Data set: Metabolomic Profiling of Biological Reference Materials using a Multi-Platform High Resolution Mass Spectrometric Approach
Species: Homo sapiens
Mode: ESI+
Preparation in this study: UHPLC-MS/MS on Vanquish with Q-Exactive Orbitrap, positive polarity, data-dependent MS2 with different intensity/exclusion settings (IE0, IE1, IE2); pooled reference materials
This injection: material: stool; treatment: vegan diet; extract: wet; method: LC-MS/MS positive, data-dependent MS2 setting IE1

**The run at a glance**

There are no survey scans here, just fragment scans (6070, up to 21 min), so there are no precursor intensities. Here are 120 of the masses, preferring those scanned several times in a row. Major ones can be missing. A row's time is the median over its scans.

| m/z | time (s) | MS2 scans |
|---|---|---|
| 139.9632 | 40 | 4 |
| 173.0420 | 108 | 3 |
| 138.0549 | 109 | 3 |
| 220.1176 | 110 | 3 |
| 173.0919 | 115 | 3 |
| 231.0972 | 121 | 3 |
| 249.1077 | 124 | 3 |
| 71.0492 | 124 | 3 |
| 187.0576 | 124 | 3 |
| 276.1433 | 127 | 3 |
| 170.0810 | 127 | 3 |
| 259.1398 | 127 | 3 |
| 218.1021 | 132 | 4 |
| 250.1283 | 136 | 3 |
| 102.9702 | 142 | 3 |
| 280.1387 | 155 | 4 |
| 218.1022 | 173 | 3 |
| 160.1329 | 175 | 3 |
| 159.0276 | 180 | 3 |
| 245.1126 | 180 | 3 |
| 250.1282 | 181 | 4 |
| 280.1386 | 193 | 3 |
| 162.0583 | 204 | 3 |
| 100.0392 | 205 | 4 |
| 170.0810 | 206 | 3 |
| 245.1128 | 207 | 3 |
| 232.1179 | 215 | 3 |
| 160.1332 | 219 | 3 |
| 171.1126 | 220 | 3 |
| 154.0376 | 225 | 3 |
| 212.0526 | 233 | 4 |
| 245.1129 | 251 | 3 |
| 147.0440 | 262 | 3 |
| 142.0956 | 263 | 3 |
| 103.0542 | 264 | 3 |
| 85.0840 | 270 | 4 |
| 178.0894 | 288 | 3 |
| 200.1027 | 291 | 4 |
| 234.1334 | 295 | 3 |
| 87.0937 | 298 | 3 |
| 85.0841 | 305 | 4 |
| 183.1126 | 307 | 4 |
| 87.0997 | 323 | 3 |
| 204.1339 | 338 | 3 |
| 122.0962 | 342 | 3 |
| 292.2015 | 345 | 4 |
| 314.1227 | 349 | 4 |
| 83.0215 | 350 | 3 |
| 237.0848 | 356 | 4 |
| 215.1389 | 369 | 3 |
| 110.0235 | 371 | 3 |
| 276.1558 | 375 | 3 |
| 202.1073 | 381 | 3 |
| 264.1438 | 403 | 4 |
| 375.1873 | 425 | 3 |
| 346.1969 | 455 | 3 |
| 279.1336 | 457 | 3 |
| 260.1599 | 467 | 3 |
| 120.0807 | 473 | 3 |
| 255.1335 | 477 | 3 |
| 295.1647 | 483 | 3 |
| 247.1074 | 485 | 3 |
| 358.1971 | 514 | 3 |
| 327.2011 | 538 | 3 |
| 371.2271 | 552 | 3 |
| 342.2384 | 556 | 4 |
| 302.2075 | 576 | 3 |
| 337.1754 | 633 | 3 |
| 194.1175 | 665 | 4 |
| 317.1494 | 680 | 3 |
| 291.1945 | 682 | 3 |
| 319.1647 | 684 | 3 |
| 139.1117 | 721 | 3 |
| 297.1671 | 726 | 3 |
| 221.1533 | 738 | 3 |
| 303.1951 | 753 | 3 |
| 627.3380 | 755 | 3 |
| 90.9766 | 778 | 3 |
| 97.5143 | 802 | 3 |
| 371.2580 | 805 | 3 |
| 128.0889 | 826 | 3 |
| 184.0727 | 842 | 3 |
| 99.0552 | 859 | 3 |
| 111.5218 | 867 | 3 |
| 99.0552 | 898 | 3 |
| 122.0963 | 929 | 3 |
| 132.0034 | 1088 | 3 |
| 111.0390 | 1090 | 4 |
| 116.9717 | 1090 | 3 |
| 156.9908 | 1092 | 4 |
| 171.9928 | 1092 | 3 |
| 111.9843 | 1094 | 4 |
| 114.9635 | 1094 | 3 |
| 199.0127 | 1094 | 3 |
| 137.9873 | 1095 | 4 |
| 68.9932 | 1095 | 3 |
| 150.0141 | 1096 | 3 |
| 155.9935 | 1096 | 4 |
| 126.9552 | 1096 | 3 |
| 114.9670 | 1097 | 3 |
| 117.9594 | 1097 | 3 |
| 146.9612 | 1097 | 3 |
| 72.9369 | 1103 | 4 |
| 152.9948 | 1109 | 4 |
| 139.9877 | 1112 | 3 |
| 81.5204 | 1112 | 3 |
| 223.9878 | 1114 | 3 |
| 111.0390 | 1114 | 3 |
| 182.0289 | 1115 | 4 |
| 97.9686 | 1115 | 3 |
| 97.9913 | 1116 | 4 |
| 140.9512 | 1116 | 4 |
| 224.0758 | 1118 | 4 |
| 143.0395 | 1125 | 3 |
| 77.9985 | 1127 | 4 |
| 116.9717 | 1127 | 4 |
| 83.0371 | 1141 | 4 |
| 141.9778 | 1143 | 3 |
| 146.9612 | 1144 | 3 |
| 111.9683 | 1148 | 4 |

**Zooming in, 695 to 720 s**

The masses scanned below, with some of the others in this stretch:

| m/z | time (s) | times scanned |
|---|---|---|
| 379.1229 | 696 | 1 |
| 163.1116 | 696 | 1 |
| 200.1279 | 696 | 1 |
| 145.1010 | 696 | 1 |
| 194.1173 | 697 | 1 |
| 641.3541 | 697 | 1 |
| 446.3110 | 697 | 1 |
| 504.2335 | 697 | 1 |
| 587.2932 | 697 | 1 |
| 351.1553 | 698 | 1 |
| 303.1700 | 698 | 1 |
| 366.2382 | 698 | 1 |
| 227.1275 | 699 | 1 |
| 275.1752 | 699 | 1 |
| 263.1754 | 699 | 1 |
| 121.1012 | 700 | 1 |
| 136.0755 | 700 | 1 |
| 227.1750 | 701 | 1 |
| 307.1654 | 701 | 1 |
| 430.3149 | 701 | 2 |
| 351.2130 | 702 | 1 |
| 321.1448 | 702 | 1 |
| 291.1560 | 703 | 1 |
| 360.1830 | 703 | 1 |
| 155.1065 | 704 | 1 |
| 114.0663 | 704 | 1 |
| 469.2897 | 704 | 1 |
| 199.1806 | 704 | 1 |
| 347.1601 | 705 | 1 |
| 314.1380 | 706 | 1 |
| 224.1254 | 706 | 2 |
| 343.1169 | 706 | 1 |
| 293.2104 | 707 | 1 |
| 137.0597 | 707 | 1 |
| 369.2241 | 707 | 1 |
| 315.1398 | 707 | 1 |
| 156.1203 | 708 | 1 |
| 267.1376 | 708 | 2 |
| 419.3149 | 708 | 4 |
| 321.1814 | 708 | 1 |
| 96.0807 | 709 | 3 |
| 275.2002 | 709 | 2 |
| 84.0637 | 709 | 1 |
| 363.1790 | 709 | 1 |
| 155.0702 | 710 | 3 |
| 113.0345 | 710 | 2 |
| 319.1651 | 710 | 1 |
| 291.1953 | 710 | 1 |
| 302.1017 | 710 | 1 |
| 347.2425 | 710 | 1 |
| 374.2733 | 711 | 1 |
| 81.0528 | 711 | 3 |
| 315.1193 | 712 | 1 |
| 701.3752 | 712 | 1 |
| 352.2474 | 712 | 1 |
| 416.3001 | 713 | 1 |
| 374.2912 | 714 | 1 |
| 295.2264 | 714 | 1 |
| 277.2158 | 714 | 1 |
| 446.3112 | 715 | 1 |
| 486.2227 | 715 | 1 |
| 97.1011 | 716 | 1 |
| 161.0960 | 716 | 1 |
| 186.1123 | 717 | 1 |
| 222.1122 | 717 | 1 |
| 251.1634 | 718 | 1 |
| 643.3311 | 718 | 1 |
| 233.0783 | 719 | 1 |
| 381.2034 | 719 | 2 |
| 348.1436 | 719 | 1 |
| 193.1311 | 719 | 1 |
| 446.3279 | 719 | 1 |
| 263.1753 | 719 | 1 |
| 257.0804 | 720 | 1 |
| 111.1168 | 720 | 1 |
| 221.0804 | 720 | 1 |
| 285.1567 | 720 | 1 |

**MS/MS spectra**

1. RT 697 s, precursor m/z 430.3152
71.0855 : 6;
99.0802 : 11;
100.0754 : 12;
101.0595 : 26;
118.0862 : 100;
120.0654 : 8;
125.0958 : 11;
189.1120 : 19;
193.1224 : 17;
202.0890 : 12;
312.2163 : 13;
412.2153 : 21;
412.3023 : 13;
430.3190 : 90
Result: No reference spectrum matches. Candidate ion formulas, none certain: C23H44NO6+ 0.90. If right, neutral C23H43NO6, [M+H]+. If C23H44NO6+: fragments: 312.2163 C17H30NO4+, 193.1224 C12H17O2+, 189.1120 C9H17O4+, 125.0958 C8H13O+, 120.0654 C4H10NO3+, 118.0862 C5H12NO2+, 101.0595 C5H9O2+, 100.0754 C5H10NO+, 99.0802 C6H11O+, 71.0855 C5H11+.

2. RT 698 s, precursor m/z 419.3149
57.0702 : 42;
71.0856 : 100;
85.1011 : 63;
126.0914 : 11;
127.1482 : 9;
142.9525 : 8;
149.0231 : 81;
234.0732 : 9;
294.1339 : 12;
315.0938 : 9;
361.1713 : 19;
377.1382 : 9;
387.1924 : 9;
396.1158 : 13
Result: [M+H]+ of C26H42O4; a weak lead is Diisononyl phthalate, CC(C)CCCCCCOC(=O)c1ccccc1C(=O)OCCCCCCC(C)C or something close to it. (p = 0.52). Class: Benzene and substituted derivatives. This scan alone may not settle the call.
Fragment ions: m/z 57.0702 C4H9+; m/z 71.0856 C5H11+; m/z 85.1011 C6H13+; m/z 127.1482 C9H19+; m/z 149.0231 C8H5O3+

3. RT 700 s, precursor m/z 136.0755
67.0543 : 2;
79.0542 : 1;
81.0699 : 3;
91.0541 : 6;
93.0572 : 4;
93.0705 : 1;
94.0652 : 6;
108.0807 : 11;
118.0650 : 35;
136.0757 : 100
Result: The ion is C8H10NO+. (p = 1.00).
Fragment ions: m/z 67.0543 C5H7+; m/z 81.0699 C6H9+; m/z 91.0541 C7H7+; m/z 93.0572 C6H7N+•; m/z 94.0652 C6H8N+; m/z 108.0807 C7H10N+; m/z 118.0650 C8H8N+; m/z 136.0757 precursor

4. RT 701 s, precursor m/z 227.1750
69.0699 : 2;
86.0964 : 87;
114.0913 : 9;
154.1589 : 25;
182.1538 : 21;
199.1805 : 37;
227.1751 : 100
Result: [M+H]+ of C12H22N2O2; a weak lead is Cyclo(L-leucyl-leucyl), CC(C)CC1NC(=O)C(CC(C)C)NC1=O or something close to it. (p = 0.51). Class: Carboxylic acids and derivatives.
Fragment ions: m/z 86.0964 C5H12N+; m/z 114.0913 C6H12NO+; m/z 154.1589 C10H20N+; m/z 182.1538 C11H20NO+; m/z 199.1805 C11H23N2O+; m/z 227.1751 precursor

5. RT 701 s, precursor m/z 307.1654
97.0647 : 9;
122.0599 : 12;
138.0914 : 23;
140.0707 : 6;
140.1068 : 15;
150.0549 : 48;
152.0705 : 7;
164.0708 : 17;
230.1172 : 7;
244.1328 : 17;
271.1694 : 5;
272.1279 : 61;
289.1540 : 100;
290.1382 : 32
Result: The ion is C16H23N2O4+. (p = 0.98).
Fragment ions: m/z 97.0647 C6H9O+; m/z 122.0599 C7H8NO+; m/z 138.0914 C8H12NO+; m/z 140.0707 C7H10NO2+; m/z 140.1068 C8H14NO+; m/z 150.0549 C8H8NO2+; m/z 152.0705 C8H10NO2+; m/z 164.0708 C9H10NO2+; m/z 230.1172 C14H16NO2+; m/z 244.1328 C15H18NO2+; m/z 272.1279 C16H18NO3+; m/z 289.1540 C16H21N2O3+; m/z 290.1382 C16H20NO4+

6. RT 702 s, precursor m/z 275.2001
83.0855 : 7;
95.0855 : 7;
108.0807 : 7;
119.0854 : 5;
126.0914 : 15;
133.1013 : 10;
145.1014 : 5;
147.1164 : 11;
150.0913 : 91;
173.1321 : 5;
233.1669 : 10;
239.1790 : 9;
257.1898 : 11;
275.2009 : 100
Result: Best ion formula, uncertain: C18H27O2+.

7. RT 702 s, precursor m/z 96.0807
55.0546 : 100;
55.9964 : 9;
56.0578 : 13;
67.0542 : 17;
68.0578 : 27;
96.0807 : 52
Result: The ion is C6H10N+. (p = 1.00).
Fragment ions: m/z 55.0546 C4H7+; m/z 67.0542 C5H7+; m/z 96.0807 precursor

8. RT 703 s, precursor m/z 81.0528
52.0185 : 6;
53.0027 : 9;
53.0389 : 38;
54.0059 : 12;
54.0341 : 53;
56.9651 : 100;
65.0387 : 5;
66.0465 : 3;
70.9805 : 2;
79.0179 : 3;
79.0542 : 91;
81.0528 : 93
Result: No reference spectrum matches. No formula scored well.

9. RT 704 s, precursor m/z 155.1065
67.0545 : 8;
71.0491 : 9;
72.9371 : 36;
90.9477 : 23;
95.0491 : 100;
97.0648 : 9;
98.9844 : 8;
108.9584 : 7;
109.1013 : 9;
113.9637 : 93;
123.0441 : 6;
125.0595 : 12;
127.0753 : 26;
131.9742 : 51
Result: C9H15O2+; most likely C9H14O2 as [M+H]+. No structure assigned. Some main peaks are unassigned, so the spectrum may be mixed.

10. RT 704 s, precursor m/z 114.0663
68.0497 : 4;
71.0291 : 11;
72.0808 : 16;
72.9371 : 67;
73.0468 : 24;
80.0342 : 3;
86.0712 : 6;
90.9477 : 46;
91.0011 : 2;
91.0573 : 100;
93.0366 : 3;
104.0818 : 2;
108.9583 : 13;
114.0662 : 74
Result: Best ion formula, uncertain: C4H8N3O+. The call may need more than this one scan. Some main peaks are unassigned, so the spectrum may be mixed.

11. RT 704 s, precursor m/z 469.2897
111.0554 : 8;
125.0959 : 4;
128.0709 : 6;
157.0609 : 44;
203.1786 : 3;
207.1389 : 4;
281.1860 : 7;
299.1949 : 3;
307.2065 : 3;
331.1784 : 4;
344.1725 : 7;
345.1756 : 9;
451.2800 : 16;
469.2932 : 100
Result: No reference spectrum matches. No formula scored well. Precursor loses H2O to 451.2800. Fragments with one fitting formula: 157.0609 C6H9N2O3+, 128.0709 C6H10NO2+, 125.0959 C8H13O+, 111.0554 C5H7N2O+.

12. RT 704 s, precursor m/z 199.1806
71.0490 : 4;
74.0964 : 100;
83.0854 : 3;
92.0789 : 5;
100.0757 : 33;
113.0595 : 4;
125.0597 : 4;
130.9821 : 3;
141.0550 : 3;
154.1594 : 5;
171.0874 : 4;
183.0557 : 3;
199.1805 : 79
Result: The ion is C11H23N2O+. (p = 1.00). Class: Organic carbonic acids and derivatives. May be an in-source fragment.
Fragment ions: m/z 74.0964 C4H12N+; m/z 100.0757 C5H10NO+; m/z 154.1594 C10H20N+; m/z 199.1805 precursor

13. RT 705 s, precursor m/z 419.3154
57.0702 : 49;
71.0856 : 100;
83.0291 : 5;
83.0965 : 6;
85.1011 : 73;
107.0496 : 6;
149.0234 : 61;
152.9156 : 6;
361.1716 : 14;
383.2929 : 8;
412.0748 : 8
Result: C26H43O4+; most likely C26H42O4 as [M+H]+. No structure assigned. (p = 0.95). Class: Benzene and substituted derivatives.
Fragment ions: m/z 57.0702 C4H9+; m/z 71.0856 C5H11+; m/z 85.1011 C6H13+; m/z 107.0496 C7H7O+; m/z 149.0234 C8H5O3+; m/z 383.2929 C26H39O2+

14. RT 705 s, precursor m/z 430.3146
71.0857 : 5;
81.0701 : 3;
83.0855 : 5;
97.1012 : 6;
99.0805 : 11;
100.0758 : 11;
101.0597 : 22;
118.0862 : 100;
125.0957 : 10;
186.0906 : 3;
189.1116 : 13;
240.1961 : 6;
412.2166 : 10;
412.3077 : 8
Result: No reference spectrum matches. Candidate ion formulas, none certain: C23H44NO6+ 0.82. If right, neutral C23H43NO6, [M+H]+. If C23H44NO6+: fragments: 240.1961 C14H26NO2+, 189.1116 C9H17O4+, 125.0957 C8H13O+, 118.0862 C5H12NO2+, 101.0597 C5H9O2+, 100.0758 C5H10NO+, 99.0805 C6H11O+, 97.1012 C7H13+, 83.0855 C6H11+, 71.0857 C5H11+.

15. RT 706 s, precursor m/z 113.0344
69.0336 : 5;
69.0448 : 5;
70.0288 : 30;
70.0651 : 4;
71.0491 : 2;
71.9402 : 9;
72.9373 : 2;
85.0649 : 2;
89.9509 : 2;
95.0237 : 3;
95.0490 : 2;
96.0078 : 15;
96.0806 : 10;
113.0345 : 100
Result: [M+H]+ of C4H4N2O2; best candidate, uncertain: Uracil, O=c1cc[nH]c(=O)[nH]1. (p = 0.63).
Fragment ions: m/z 69.0448 C3H5N2+; m/z 70.0288 C3H4NO+; m/z 95.0237 C4H3N2O+; m/z 96.0078 C4H2NO2+; m/z 113.0345 precursor
Candidates for C4H4N2O2 [M+H]+, with the chance of each: Uracil, O=c1cc[nH]c(=O)[nH]1, p=0.63; other, p=0.37

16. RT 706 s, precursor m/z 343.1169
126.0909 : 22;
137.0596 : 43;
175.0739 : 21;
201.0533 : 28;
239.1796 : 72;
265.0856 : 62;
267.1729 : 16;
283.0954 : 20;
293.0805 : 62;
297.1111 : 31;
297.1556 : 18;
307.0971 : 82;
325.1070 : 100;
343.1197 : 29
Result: [M+H]+ of C19H18O6; a weak lead is Decarboxylated 8,5'-diferulic acid, COc1cc(C=Cc2cc(C=CC(=O)O)cc(OC)c2O)ccc1O or something close to it. (p = 0.53).
Fragment ions: m/z 137.0596 C8H9O2+; m/z 265.0856 C17H13O3+; m/z 283.0954 C17H15O4+; m/z 293.0805 C18H13O4+; m/z 297.1111 C18H17O4+; m/z 307.0971 C19H15O4+; m/z 325.1070 C19H17O5+; m/z 343.1197 precursor
Candidates for C19H18O6 [M+H]+, with the chance of each: Decarboxylated 8,5'-diferulic acid, COc1cc(C=Cc2cc(C=CC(=O)O)cc(OC)c2O)ccc1O, p=0.08; COc1cc(C=Cc2cc(O)c(OC)cc2C=CC(=O)O)ccc1O, p=0.08; other, p=0.84

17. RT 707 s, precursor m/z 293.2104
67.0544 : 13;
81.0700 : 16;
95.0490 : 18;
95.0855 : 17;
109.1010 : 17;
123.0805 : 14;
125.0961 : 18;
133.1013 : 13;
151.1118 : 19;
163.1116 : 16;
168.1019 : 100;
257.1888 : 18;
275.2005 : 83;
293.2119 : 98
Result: The ion is C18H29O3+. (p = 1.00). Class: Fatty Acyls.
Fragment ions: m/z 67.0544 C5H7+; m/z 81.0700 C6H9+; m/z 95.0490 C6H7O+; m/z 95.0855 C7H11+; m/z 109.1010 C8H13+; m/z 123.0805 C8H11O+; m/z 125.0961 C8H13O+; m/z 133.1013 C10H13+; m/z 151.1118 C10H15O+; m/z 163.1116 C11H15O+; m/z 275.2005 C18H27O2+; m/z 293.2119 precursor

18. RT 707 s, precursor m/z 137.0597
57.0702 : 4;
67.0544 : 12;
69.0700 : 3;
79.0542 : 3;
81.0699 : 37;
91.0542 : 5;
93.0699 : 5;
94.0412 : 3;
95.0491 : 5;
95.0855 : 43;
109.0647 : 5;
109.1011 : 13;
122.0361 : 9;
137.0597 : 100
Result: C8H9O2+; most likely C8H8O2 as [M+H]+. No structure assigned. (p = 0.80).
Fragment ions: m/z 67.0544 C5H7+; m/z 79.0542 C6H7+; m/z 81.0699 C6H9+; m/z 91.0542 C7H7+; m/z 93.0699 C7H9+; m/z 95.0491 C6H7O+; m/z 109.0647 C7H9O+; m/z 122.0361 C7H6O2+•; m/z 137.0597 precursor

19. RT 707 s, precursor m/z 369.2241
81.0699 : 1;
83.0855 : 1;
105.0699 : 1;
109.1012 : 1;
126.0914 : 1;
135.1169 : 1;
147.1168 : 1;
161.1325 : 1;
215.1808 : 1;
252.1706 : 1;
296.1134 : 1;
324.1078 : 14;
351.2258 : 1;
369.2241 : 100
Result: Best ion formula, uncertain: C18H34NaO6+. The call may need more than this one scan.

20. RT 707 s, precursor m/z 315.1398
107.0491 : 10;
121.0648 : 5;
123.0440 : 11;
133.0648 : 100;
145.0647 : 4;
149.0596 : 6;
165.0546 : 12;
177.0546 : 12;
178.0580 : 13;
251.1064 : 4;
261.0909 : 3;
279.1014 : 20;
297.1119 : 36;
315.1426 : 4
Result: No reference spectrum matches. No formula scored well. Fragments with one fitting formula: 123.0440 C7H7O2+, 107.0491 C7H7O+.

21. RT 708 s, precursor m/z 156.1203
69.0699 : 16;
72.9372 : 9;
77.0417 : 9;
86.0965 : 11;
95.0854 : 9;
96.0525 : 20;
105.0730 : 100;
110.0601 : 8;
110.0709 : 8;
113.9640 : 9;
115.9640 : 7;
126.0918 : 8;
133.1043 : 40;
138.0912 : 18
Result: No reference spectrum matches. No formula scored well.

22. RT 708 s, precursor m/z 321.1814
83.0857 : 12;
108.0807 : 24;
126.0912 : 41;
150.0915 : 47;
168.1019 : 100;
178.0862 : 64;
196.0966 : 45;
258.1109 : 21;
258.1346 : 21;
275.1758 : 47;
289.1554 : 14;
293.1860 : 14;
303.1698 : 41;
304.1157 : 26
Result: C17H25N2O4+; most likely C17H24N2O4 as [M+H]+. No structure assigned. (p = 0.88).
Fragment ions: m/z 83.0857 C6H11+; m/z 108.0807 C7H10N+; m/z 126.0912 C7H12NO+; m/z 150.0915 C9H12NO+; m/z 168.1019 C9H14NO2+; m/z 178.0862 C10H12NO2+; m/z 196.0966 C10H14NO3+; m/z 275.1758 C16H23N2O2+; m/z 289.1554 C16H21N2O3+; m/z 293.1860 C16H25N2O3+; m/z 303.1698 C17H23N2O3+

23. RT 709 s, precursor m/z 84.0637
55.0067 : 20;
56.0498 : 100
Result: C4H7N2+; most likely C4H6N2 as [M+H]+. No structure assigned. The selected precursor is its M+1 isotope peak. (p = 0.75)

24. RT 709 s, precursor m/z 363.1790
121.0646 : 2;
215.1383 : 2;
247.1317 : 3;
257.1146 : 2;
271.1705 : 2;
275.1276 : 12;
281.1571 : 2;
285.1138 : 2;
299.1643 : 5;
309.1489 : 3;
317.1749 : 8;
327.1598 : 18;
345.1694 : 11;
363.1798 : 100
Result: C20H27O6+; most likely C20H26O6 as [M+H]+. No structure assigned. (p = 0.72).
Fragment ions: m/z 121.0646 C8H9O+; m/z 275.1276 C16H19O4+; m/z 299.1643 C19H23O3+; m/z 309.1489 C20H21O3+; m/z 317.1749 C19H25O4+; m/z 327.1598 C20H23O4+; m/z 345.1694 C20H25O5+; m/z 363.1798 precursor

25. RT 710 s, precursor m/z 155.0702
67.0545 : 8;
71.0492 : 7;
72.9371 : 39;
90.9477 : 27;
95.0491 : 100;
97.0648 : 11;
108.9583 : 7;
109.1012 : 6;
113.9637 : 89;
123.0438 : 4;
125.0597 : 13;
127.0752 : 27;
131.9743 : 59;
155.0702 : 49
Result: The ion is C8H11O3+. Some main peaks are unassigned, so the spectrum may be mixed.

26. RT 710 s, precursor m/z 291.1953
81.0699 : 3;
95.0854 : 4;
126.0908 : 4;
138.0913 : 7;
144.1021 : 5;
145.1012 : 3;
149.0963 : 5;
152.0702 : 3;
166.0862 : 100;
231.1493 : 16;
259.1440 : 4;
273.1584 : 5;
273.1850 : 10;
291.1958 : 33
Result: Best ion formula, uncertain: C18H27O3+. This scan alone may not settle the call. Some main peaks are unassigned, so the spectrum may be mixed.

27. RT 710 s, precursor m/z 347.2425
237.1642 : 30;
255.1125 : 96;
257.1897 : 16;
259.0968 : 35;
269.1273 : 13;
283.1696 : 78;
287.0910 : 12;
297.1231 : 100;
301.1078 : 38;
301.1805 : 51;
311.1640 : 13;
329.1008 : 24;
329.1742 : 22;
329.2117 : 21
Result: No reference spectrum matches. No formula scored well.

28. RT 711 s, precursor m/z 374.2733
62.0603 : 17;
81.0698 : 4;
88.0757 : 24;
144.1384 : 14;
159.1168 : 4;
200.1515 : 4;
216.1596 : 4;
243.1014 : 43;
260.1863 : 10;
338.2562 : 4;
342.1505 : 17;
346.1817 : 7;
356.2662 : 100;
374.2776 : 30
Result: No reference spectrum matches. No formula scored well. Fragments with one fitting formula: 144.1384 C8H18NO+, 88.0757 C4H10NO+, 62.0603 C2H8NO+.

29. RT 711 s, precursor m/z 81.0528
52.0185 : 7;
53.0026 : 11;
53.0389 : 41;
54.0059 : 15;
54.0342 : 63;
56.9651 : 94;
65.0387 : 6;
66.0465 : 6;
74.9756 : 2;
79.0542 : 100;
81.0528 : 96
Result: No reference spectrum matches. No formula scored well.

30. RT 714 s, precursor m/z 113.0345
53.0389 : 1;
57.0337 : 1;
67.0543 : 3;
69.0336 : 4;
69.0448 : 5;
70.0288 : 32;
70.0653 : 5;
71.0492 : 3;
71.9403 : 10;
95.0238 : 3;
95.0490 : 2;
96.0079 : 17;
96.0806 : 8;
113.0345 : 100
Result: [M+H]+ of C4H4N2O2; best candidate, uncertain: Uracil, O=c1cc[nH]c(=O)[nH]1. (p = 0.63).
Fragment ions: m/z 69.0448 C3H5N2+; m/z 70.0288 C3H4NO+; m/z 95.0238 C4H3N2O+; m/z 96.0079 C4H2NO2+; m/z 113.0345 precursor
Candidates for C4H4N2O2 [M+H]+, with the chance of each: Uracil, O=c1cc[nH]c(=O)[nH]1, p=0.63; other, p=0.37

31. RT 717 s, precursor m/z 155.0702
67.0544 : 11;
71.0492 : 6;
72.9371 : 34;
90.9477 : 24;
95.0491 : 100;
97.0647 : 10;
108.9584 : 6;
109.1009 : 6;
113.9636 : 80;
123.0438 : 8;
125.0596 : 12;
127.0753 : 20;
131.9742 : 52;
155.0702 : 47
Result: The ion is C8H11O3+.

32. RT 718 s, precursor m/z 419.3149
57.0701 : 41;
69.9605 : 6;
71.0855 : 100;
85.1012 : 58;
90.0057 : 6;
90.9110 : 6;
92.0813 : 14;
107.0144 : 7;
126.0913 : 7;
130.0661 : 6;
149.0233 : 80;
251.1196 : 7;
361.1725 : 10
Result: C26H43O4+; most likely C26H42O4 as [M+H]+. No structure assigned. (p = 0.96). Class: Benzene and substituted derivatives.
Fragment ions: m/z 57.0701 C4H9+; m/z 71.0855 C5H11+; m/z 85.1012 C6H13+; m/z 149.0233 C8H5O3+

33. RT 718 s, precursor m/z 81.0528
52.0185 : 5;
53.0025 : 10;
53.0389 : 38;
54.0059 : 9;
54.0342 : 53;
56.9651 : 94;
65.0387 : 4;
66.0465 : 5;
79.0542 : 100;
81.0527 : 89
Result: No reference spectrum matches. No formula scored well.

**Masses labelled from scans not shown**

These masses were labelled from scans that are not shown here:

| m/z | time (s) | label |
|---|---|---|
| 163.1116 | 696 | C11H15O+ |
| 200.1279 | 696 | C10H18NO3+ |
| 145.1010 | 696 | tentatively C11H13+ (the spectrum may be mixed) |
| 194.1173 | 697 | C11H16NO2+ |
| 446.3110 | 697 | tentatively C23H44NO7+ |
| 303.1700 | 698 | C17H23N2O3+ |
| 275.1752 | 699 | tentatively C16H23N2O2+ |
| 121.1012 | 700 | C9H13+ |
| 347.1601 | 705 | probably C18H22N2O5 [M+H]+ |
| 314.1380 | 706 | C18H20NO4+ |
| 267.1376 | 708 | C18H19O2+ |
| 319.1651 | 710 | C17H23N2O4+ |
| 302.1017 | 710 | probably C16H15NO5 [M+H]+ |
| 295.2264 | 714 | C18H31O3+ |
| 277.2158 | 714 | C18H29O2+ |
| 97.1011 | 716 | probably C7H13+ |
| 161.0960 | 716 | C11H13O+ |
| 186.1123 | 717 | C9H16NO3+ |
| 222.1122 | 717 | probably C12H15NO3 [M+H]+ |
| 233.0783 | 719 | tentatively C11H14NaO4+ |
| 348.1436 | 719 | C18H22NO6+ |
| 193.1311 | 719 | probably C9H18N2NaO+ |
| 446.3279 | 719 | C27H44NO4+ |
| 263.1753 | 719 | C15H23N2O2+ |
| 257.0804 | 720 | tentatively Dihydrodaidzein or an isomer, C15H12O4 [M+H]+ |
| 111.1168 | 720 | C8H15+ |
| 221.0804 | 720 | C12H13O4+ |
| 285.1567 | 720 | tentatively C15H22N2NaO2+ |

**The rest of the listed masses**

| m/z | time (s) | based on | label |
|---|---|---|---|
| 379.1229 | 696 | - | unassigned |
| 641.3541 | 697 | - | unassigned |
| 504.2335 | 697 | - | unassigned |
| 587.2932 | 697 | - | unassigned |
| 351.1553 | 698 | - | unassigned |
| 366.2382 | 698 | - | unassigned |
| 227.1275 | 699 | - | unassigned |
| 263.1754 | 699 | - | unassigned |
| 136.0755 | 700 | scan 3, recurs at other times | C8H10NO+ (perhaps background, or a peak's tail) |
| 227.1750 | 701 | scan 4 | tentatively Cyclo(L-leucyl-leucyl) or an isomer, C12H22N2O2 [M+H]+ |
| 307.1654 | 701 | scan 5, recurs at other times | C16H23N2O4+ (perhaps background, or a peak's tail) |
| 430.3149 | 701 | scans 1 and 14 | unassigned |
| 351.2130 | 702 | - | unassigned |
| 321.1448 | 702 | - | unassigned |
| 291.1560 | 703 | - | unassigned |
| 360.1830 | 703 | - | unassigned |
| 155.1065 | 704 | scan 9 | probably C9H14O2 [M+H]+ (the spectrum may be mixed) |
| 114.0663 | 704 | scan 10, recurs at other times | tentatively C4H8N3O+ (the spectrum may be mixed) (perhaps background, or a peak's tail) |
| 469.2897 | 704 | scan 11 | unassigned |
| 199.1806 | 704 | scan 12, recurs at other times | C11H23N2O+ (perhaps background, or a peak's tail) |
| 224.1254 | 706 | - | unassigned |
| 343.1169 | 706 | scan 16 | tentatively Decarboxylated 8,5'-diferulic acid or an isomer, C19H18O6 [M+H]+ |
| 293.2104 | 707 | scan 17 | C18H29O3+ |
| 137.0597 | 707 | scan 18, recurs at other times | probably C8H8O2 [M+H]+ (perhaps background, or a peak's tail) |
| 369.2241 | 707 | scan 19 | tentatively C18H34NaO6+ |
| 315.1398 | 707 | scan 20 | unassigned |
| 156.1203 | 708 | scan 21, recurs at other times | unassigned (perhaps background, or a peak's tail) |
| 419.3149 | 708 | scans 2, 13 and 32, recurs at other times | tentatively Diisononyl phthalate or an isomer, C26H42O4 [M+H]+, usually a lab contaminant (perhaps background, or a peak's tail) |
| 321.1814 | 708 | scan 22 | probably C17H24N2O4 [M+H]+ |
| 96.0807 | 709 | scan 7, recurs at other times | C6H10N+ (perhaps background, or a peak's tail) |
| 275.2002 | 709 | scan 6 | tentatively C18H27O2+ |
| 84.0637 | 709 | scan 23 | perhaps an isotope peak of C4H7N2+ |
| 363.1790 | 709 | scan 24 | probably C20H26O6 [M+H]+ |
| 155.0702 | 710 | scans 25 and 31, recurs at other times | probably C8H11O3+ (the spectrum may be mixed) (perhaps background, or a peak's tail) |
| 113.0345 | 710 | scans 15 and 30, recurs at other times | tentatively Uracil, C4H4N2O2 [M+H]+ (perhaps background, or a peak's tail) |
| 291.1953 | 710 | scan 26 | tentatively C18H27O3+ (the spectrum may be mixed) |
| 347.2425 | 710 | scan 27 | unassigned |
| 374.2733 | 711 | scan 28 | unassigned |
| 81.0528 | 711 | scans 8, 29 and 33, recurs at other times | unassigned (perhaps background, or a peak's tail) |
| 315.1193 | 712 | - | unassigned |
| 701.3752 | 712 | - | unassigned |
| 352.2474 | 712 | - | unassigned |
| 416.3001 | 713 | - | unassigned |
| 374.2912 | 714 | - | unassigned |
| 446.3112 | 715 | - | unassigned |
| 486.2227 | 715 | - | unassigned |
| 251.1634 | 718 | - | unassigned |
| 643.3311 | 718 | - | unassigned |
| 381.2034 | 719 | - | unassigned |